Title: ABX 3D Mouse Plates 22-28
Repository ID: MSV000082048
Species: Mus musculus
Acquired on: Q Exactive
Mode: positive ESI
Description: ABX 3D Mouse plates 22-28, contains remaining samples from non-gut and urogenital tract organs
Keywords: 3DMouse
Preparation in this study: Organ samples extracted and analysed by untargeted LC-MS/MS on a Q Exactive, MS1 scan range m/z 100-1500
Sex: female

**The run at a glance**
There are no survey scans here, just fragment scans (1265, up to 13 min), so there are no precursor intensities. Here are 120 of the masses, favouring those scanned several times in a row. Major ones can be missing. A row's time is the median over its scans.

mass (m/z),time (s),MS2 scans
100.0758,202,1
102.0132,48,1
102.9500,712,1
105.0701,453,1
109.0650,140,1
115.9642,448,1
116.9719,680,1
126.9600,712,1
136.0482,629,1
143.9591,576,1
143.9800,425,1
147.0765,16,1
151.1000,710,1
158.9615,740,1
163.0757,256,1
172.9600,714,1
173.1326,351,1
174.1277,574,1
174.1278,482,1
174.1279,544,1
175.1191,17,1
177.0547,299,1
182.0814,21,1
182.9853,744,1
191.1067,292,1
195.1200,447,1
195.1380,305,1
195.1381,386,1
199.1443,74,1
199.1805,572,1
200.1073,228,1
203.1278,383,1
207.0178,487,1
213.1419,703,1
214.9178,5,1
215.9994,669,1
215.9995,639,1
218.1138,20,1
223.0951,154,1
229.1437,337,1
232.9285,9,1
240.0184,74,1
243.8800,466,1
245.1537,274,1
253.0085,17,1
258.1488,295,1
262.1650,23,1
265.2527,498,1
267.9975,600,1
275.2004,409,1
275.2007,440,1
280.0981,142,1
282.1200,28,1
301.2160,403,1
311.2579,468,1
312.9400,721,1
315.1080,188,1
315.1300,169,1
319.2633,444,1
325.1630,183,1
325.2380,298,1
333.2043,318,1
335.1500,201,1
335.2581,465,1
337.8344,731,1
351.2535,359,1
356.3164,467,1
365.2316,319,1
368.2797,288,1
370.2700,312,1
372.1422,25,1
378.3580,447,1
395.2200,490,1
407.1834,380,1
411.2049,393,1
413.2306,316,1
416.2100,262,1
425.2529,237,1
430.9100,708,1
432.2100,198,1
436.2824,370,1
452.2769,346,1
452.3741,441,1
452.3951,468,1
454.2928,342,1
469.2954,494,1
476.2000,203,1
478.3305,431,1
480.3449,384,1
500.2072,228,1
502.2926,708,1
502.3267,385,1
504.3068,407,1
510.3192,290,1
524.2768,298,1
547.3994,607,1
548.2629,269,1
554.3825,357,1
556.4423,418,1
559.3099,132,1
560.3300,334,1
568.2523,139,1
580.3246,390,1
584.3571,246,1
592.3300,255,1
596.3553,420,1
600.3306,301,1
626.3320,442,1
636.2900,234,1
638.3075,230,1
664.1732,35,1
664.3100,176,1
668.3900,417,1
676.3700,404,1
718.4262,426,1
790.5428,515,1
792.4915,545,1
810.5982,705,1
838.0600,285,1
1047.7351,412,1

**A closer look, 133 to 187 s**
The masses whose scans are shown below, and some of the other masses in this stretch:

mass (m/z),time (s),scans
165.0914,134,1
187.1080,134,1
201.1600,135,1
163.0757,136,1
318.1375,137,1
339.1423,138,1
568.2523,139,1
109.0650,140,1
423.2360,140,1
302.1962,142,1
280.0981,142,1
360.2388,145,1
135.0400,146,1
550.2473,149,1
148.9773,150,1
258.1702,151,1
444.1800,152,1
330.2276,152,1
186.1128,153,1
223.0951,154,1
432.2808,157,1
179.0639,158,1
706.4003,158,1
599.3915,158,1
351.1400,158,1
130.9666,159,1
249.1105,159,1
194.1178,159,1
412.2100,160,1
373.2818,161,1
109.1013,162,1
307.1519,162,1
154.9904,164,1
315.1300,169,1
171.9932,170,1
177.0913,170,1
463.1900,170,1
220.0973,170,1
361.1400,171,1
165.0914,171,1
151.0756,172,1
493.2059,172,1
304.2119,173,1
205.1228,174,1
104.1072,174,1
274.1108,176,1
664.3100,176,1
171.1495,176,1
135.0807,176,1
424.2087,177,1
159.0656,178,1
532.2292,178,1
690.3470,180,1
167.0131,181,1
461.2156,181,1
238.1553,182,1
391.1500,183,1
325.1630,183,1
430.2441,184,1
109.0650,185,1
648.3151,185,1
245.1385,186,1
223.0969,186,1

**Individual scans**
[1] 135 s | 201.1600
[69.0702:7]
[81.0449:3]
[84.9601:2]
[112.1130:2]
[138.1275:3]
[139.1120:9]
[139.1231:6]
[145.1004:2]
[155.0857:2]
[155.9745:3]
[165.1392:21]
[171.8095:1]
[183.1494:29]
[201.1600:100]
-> Ion C10H21N2O2+, likely [M+H]+ of C10H20N2O2; structure open. (p = 0.85).
Fragment ions: 201.1600: C10H21N2O2+ precursor; 183.1494: C10H19N2O+ loss of H2O; 165.1392: C10H17N2+ loss of 2 H2O; 139.1231: C8H15N2+ loss of C2H6O2; 139.1120: C9H15O+ loss of CH6N2O; 138.1275: C9H16N+ loss of CH5NO2; 112.1130: C7H14N+ loss of C3H7NO2; 81.0449: C4H5N2+; 69.0702: C5H9+ loss of C5H12N2O2

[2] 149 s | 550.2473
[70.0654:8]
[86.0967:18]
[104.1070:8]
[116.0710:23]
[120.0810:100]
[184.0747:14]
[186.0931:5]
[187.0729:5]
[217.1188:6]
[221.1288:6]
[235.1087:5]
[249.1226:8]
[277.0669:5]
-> Fragments with one fitting formula: 120.0810 C8H10N+, 116.0710 C5H10NO2+, 104.1070 C5H14NO+, 86.0967 C5H12N+, 70.0654 C4H8N+. Commonly read as 120.0810 (phenylalanine immonium), though other structures fit. No formula scored well. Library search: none.

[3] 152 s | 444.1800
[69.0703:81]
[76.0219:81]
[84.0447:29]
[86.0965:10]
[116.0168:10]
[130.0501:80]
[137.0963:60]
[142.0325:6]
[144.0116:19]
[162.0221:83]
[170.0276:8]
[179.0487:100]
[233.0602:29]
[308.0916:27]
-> Level 3: related to the [M+H]+ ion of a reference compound, O=C(O)CNC(=O)C(CS)NC(=O)CCC(NCc1ccccc1O)C(=O)O, with +C2H6 (+30.0470 Da). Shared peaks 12, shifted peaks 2. Formula C19H29N3O7S, [M+H]+. The formula is firmer than the structure.
Fragment ions: 308.0916: C10H18N3O6S+ loss of C9H12O; 170.0276: C7H8NO2S+; 162.0221: C5H8NO3S+; 144.0116: C5H6NO2S+; 142.0325: C6H8NOS+; 137.0963: C9H13O+; 130.0501: C5H8NO3+; 116.0168: C4H6NOS+; 84.0447: C4H6NO+; 76.0219: C2H6NS+

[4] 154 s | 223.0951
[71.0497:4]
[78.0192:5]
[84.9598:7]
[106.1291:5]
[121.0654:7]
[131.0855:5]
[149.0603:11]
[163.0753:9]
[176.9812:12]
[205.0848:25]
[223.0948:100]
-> Mass differences fit H2O to 205.0848, C2H4O2 to 163.0753. Fragments with one fitting formula: 131.0855 C10H11+, 121.0654 C8H9O+, 71.0497 C4H7O+. No formula scored well. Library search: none.

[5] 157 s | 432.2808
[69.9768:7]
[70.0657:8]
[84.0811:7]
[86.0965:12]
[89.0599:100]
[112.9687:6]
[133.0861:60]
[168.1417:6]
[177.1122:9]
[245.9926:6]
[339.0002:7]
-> Likely Nonaethylene glycol, OCCOCCOCCOCCOCCOCCOCCOCCOCCO (C18H38O10, [M+NH4]+). (p = 0.83). Class: Organooxygen compounds.
Fragment ions: 177.1122: C8H17O4+ (piece *CCOCCOCCOCCO); 133.0861: C6H13O3+ (piece *CCOCCOCCO); 89.0599: C4H9O2+ (piece *CCOCCO)
Chance of each structure for C18H38O10 [M+NH4]+: 0.83 Nonaethylene glycol, OCCOCCOCCOCCOCCOCCOCCOCCOCCO; 0.17 other

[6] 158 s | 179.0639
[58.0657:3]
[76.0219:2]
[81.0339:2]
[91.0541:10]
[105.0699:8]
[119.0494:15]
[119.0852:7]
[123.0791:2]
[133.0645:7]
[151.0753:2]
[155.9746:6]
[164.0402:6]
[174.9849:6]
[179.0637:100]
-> Fragments with one fitting formula: 119.0852 C9H11+, 105.0699 C8H9+, 91.0541 C7H7+. Commonly read as 91.0541 (benzyl or tropylium), though other structures fit. No formula scored well. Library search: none.

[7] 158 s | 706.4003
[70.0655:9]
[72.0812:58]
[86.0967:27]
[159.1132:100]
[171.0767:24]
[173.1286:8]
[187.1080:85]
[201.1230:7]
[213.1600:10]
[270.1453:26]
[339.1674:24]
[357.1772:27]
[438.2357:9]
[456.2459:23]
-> Ion formula probably C30H56N7O12+. This scan alone may not settle the call. (p = 0.72).
Fragment ions: 339.1674: C15H23N4O5+; 270.1453: C12H20N3O4+; 213.1600: C11H21N2O2+; 201.1230: C9H17N2O3+; 187.1080: C8H15N2O3+; 173.1286: C8H17N2O2+; 171.0767: C7H11N2O3+; 159.1132: C7H15N2O2+; 86.0967: C5H12N+; 72.0812: C4H10N+; 70.0655: C4H8N+
Chance of each structure for C30H55N7O12 [M+H]+: 0.11 CC(C)CC(NC(=O)C(NC(=O)C(CO)NC(=O)C(NC(=O)C(NC(=O)C(N)CO)C(C)C)C(C)O)C(C)C)C(=O)NC(C(=O)O)C(C)O (in silico); 0.89 other

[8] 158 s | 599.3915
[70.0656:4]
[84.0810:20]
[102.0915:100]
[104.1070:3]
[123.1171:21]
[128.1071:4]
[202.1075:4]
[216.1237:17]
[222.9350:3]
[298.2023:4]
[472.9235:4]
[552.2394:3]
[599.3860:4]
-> Tentative formulas, best first: C32H59N2O4S2+, score 0.56; C31H55N2O9+, score 0.41. Assuming C32H59N2O4S2+: fragments: 298.2023 C16H28NO4+, 216.1237 C10H18NO4+, 123.1171 C9H15+, 102.0915 C5H12NO+, 84.0810 C5H10N+, 70.0656 C4H8N+. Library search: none.

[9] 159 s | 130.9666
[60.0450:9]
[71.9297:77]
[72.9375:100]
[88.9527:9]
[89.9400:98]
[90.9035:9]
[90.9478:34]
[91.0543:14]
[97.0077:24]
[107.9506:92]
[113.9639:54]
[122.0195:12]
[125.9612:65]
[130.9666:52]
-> Probably not a sample metabolite as such: iron adduct ion, FeC2H5NO2+. (p = 0.97)

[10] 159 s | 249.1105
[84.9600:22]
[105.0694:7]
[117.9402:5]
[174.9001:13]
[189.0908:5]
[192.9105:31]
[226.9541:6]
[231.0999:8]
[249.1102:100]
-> Reads as inorganic or metal-containing ion. This scan alone may not settle the call. (p = 0.78)

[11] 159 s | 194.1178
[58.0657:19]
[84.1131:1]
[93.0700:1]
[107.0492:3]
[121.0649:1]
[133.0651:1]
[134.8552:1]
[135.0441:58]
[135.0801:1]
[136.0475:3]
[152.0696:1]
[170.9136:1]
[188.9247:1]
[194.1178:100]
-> Tentatively (4-carboxyphenyl)methyl-trimethylazanium, C[N+](C)(C)Cc1ccc(C(=O)O)cc1 (C11H16NO2, [M]+). (p = 0.57).
Fragment ions: 194.1178: C11H16NO2+ precursor; 135.0441: C8H7O2+ loss of C3H9N; 107.0492: C7H7O+ loss of C4H9NO; 58.0657: C3H8N+ loss of C8H8O2
Chance of each structure for C11H16NO2 [M]+: 0.57 (4-carboxyphenyl)methyl-trimethylazanium, C[N+](C)(C)Cc1ccc(C(=O)O)cc1; 0.06 (3-carboxyphenyl)methyl-trimethylazanium, C[N+](C)(C)Cc1cccc(C(=O)O)c1; 0.37 other

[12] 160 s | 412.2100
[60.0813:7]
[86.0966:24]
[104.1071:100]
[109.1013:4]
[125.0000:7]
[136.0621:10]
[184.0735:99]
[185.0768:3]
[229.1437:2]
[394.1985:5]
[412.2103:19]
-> Tentatively the lipid LPC 9:1;O (C17H34NO8P, [M+H]+). (p = 0.76).
Fragment ions: 412.2103: C17H35NO8P+ precursor; 394.1985: C17H33NO7P+ loss of H2O; 184.0735: C5H15NO4P+; 125.0000: C2H6O4P+; 109.1013: C8H13+; 104.1071: C5H14NO+; 86.0966: C5H12N+; 60.0813: C3H10N+

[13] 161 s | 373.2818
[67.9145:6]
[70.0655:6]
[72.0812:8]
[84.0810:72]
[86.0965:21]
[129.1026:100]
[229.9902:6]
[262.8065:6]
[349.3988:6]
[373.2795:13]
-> Tentatively Leu-Lys-Leu, CC(C)CC(N)C(=O)NC(CCCCN)C(=O)NC(CC(C)C)C(=O)O or a related isomer (C18H36N4O4, [M+H]+). (p = 0.52). Class: Polypeptides.
Fragment ions: 373.2795: C18H37N4O4+ precursor; 129.1026: C6H13N2O+; 86.0965: C5H12N+; 84.0810: C5H10N+; 72.0812: C4H10N+; 70.0655: C4H8N+

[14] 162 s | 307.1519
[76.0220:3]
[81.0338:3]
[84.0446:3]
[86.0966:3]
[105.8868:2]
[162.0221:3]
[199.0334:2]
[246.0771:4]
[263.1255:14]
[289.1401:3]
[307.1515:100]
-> Fragments with one fitting formula: 86.0966 C5H12N+, 84.0446 C4H6NO+, 81.0338 C5H5O+. Commonly read as 86.0966 (leucine or isoleucine immonium), 84.0446 (glutamate or glutamine fragment), though other structures fit. Tentative formulas, best first: C13H27N2O2S2+, score 0.29. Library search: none.

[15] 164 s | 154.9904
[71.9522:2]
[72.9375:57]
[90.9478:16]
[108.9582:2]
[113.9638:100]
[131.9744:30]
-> Reads as inorganic or metal-containing ion. (p = 0.80)

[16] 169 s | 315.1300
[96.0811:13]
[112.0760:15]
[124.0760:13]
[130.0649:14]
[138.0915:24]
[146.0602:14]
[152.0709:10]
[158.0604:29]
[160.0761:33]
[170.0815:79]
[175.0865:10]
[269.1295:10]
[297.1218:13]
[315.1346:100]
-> Tentative formulas, best first: C12H19N4O6+, score 0.85. Top candidate: [M+H]+ of C12H18N4O6. Assuming C12H19N4O6+: peaks explained: 175.0865 C10H11N2O+, 170.0815 C8H12NO3+, 160.0761 C10H10NO+, 158.0604 C10H8NO+, 152.0709 C8H10NO2+, 146.0602 C9H8NO+, 138.0915 C8H12NO+, 130.0649 C9H8N+, 124.0760 C7H10NO+, 112.0760 C6H10NO+, 96.0811 C6H10N+. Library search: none.

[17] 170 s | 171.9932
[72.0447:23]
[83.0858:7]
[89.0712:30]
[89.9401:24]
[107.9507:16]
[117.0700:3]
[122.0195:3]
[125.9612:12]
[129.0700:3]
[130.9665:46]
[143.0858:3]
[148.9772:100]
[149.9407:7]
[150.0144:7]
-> Reads as inorganic or metal-containing ion. (p = 0.80)

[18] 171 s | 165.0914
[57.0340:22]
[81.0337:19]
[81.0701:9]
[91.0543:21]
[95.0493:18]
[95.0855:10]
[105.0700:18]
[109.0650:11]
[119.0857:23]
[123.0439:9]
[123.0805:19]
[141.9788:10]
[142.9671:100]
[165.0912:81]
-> The ion is C10H13O2+. Possibly formed in the source. (p = 1.00).
Fragment ions: 165.0912: C10H13O2+ precursor; 123.0805: C8H11O+ loss of C2H2O; 123.0439: C7H7O2+ loss of C3H6; 119.0857: C9H11+ loss of CH2O2; 109.0650: C7H9O+ loss of C3H4O; 105.0700: C8H9+ loss of C2H4O2; 95.0855: C7H11+ loss of C3H2O2; 95.0493: C6H7O+ loss of C4H6O; 91.0543: C7H7+ loss of C3H6O2; 81.0701: C6H9+ loss of C4H4O2; 81.0337: C5H5O+ loss of C5H8O; 57.0340: C3H5O+ loss of C7H8O

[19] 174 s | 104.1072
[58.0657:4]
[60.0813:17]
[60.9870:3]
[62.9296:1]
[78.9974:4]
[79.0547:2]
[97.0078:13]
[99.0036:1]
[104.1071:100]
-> Best structure, with high confidence: Choline, C[N+](C)(C)CCO (C5H14NO, [M]+).

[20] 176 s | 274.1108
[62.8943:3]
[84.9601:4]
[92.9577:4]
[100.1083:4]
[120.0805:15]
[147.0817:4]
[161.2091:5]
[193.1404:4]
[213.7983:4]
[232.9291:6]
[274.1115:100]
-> Ion formula probably C12H20NO4S+. This ion alone may not settle the call.

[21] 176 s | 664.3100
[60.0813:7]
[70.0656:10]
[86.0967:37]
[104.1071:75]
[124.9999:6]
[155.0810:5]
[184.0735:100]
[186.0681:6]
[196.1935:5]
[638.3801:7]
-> Fragments with one fitting formula: 104.1071 C5H14NO+, 86.0967 C5H12N+, 70.0656 C4H8N+, 60.0813 C3H10N+. Commonly read as 104.1071 (choline), though other structures fit. No formula scored well. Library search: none.

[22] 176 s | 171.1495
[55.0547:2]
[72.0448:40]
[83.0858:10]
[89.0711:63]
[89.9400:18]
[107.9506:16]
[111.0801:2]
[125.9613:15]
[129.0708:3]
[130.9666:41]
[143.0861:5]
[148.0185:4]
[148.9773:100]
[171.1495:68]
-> Ion formula probably C9H19N2O+. Much of the strong signal is not assigned to this ion.

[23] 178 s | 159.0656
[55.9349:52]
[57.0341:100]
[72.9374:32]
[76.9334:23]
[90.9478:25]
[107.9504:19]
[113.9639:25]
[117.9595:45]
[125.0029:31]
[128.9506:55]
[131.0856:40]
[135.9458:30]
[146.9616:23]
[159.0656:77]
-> Ion formula probably C7H11O4+. Much of the strong signal is not assigned to this ion.

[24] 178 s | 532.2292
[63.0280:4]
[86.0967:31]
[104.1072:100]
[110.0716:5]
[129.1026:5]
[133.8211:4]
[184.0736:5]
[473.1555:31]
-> Mass differences fit C3H9N to 473.1555. Fragments with one fitting formula: 104.1072 C5H14NO+, 86.0967 C5H12N+. Commonly read as 104.1072 (choline), though other structures fit. Tentative formulas, best first: C26H34N3O9+, score 0.25. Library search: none.

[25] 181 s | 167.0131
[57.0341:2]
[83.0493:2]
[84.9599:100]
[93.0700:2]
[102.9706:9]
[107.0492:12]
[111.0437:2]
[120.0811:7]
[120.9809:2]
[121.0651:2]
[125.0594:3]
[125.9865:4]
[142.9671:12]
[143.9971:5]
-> Probably not a sample metabolite as such: calcium adduct ion, CaC5H7N2O2+. (p = 0.86)

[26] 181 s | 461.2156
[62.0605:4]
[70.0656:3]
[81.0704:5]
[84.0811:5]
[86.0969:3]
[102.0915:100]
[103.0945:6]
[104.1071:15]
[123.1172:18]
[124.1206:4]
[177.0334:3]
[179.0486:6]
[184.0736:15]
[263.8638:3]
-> Fragments with one fitting formula: 123.1172 C9H15+, 104.1071 C5H14NO+, 102.0915 C5H12NO+, 84.0811 C5H10N+, 81.0704 C6H9+. No formula scored well. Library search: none.

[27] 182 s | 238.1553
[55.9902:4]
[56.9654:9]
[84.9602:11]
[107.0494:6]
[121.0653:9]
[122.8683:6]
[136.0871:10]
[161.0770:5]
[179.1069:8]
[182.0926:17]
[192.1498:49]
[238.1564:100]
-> Ion C12H20N3O2+, likely [M+H]+ of C12H19N3O2; structure open. (p = 0.83).
Fragment ions: 238.1564: C12H20N3O2+ precursor; 192.1498: C11H18N3+ loss of CH2O2; 182.0926: C8H12N3O2+ loss of C4H8; 179.1069: C11H15O2+ loss of CH5N3; 136.0871: C7H10N3+ loss of C5H10O2; 121.0653: C8H9O+ loss of C4H11N3O; 107.0494: C7H7O+ loss of C5H13N3O
Chance of each structure for C12H19N3O2 [M+H]+: 0.17 Cc1cc(C)nc(N(CC(=O)O)CC(C)C)n1; 0.03 Cc1ncc(N(CC(=O)O)CC(C)C)nc1C; 0.80 other

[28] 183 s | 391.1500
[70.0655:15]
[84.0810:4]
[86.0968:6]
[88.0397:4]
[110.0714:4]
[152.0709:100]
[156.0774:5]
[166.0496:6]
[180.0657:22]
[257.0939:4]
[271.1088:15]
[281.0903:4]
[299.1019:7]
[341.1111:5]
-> Fragments with one fitting formula: 152.0709 C8H10NO2+, 86.0968 C5H12N+, 70.0655 C4H8N+. Commonly read as 70.0655 (proline immonium), though other structures fit. No formula scored well. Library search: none.

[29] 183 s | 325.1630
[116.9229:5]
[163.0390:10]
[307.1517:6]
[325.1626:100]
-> Ion formula probably C15H26NaO6+. (p = 0.72).
Fragment ions: 325.1626: C15H26NaO6+ precursor; 307.1517: C15H24NaO5+ loss of H2O; 163.0390: C9H7O3+

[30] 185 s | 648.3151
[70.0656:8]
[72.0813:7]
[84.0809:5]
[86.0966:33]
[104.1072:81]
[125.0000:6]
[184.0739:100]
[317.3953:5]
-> Ion formula probably C28H52NNaO12P+. This ion alone may not settle the call. (p = 0.74).
Fragment ions: 104.1072: C5H14NO+; 86.0966: C5H12N+; 84.0809: C5H10N+; 72.0813: C4H10N+; 70.0656: C4H8N+

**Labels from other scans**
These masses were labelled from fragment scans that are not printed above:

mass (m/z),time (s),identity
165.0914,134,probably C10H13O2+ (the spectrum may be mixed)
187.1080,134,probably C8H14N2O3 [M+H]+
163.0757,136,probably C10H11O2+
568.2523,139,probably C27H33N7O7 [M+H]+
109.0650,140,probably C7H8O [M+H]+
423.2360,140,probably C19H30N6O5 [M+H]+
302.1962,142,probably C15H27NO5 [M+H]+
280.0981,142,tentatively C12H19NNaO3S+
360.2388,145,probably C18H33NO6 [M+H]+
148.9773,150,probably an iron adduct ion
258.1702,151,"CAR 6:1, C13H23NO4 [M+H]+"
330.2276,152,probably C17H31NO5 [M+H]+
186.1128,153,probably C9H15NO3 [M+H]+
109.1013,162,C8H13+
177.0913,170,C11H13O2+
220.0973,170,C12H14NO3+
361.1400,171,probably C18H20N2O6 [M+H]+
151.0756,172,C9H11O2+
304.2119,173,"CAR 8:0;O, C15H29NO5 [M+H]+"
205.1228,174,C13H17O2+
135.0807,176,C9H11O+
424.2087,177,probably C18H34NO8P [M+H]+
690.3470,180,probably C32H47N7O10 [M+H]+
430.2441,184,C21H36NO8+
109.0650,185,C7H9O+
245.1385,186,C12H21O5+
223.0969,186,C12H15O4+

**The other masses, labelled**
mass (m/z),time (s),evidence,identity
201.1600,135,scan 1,probably C10H20N2O2 [M+H]+
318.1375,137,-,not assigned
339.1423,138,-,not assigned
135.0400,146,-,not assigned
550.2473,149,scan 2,not assigned
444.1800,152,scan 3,probably C19H29N3O7S [M+H]+
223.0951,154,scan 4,not assigned
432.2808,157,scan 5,"likely Nonaethylene glycol, C18H38O10 [M+NH4]+, usually a lab contaminant"
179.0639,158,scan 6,not assigned
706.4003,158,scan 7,tentatively C30H56N7O12+
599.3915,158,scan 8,not assigned
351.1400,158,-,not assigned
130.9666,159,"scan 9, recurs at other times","probably an iron adduct ion (perhaps background, or a peak's tail)"
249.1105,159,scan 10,probably an inorganic or metal-containing ion
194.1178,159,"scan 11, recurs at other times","tentatively (4-carboxyphenyl)methyl-trimethylazanium, C11H16NO2 [M]+, usually a lab contaminant (perhaps background, or a peak's tail)"
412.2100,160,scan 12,"tentatively LPC 9:1;O, C17H34NO8P [M+H]+"
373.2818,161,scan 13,"tentatively Leu-Lys-Leu or an isomer, C18H36N4O4 [M+H]+"
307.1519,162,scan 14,not assigned
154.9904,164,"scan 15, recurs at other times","probably an inorganic or metal-containing ion (perhaps background, or a peak's tail)"
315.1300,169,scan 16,not assigned
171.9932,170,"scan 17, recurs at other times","probably an inorganic or metal-containing ion (perhaps background, or a peak's tail)"
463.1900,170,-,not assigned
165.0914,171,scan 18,C10H13O2+
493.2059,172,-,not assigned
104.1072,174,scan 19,"likely Choline, C5H14NO [M]+"
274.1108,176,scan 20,tentatively C12H20NO4S+
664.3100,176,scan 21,not assigned
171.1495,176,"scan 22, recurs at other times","tentatively C9H19N2O+ (the spectrum may be mixed) (perhaps background, or a peak's tail)"
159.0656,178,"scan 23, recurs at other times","tentatively C7H11O4+ (the spectrum may be mixed) (perhaps background, or a peak's tail)"
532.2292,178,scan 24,not assigned
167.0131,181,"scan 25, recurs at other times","probably a calcium adduct ion (perhaps background, or a peak's tail)"
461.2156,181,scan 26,not assigned
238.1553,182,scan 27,probably C12H19N3O2 [M+H]+
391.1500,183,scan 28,not assigned
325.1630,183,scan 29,tentatively C15H26NaO6+
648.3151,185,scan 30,tentatively C28H52NNaO12P+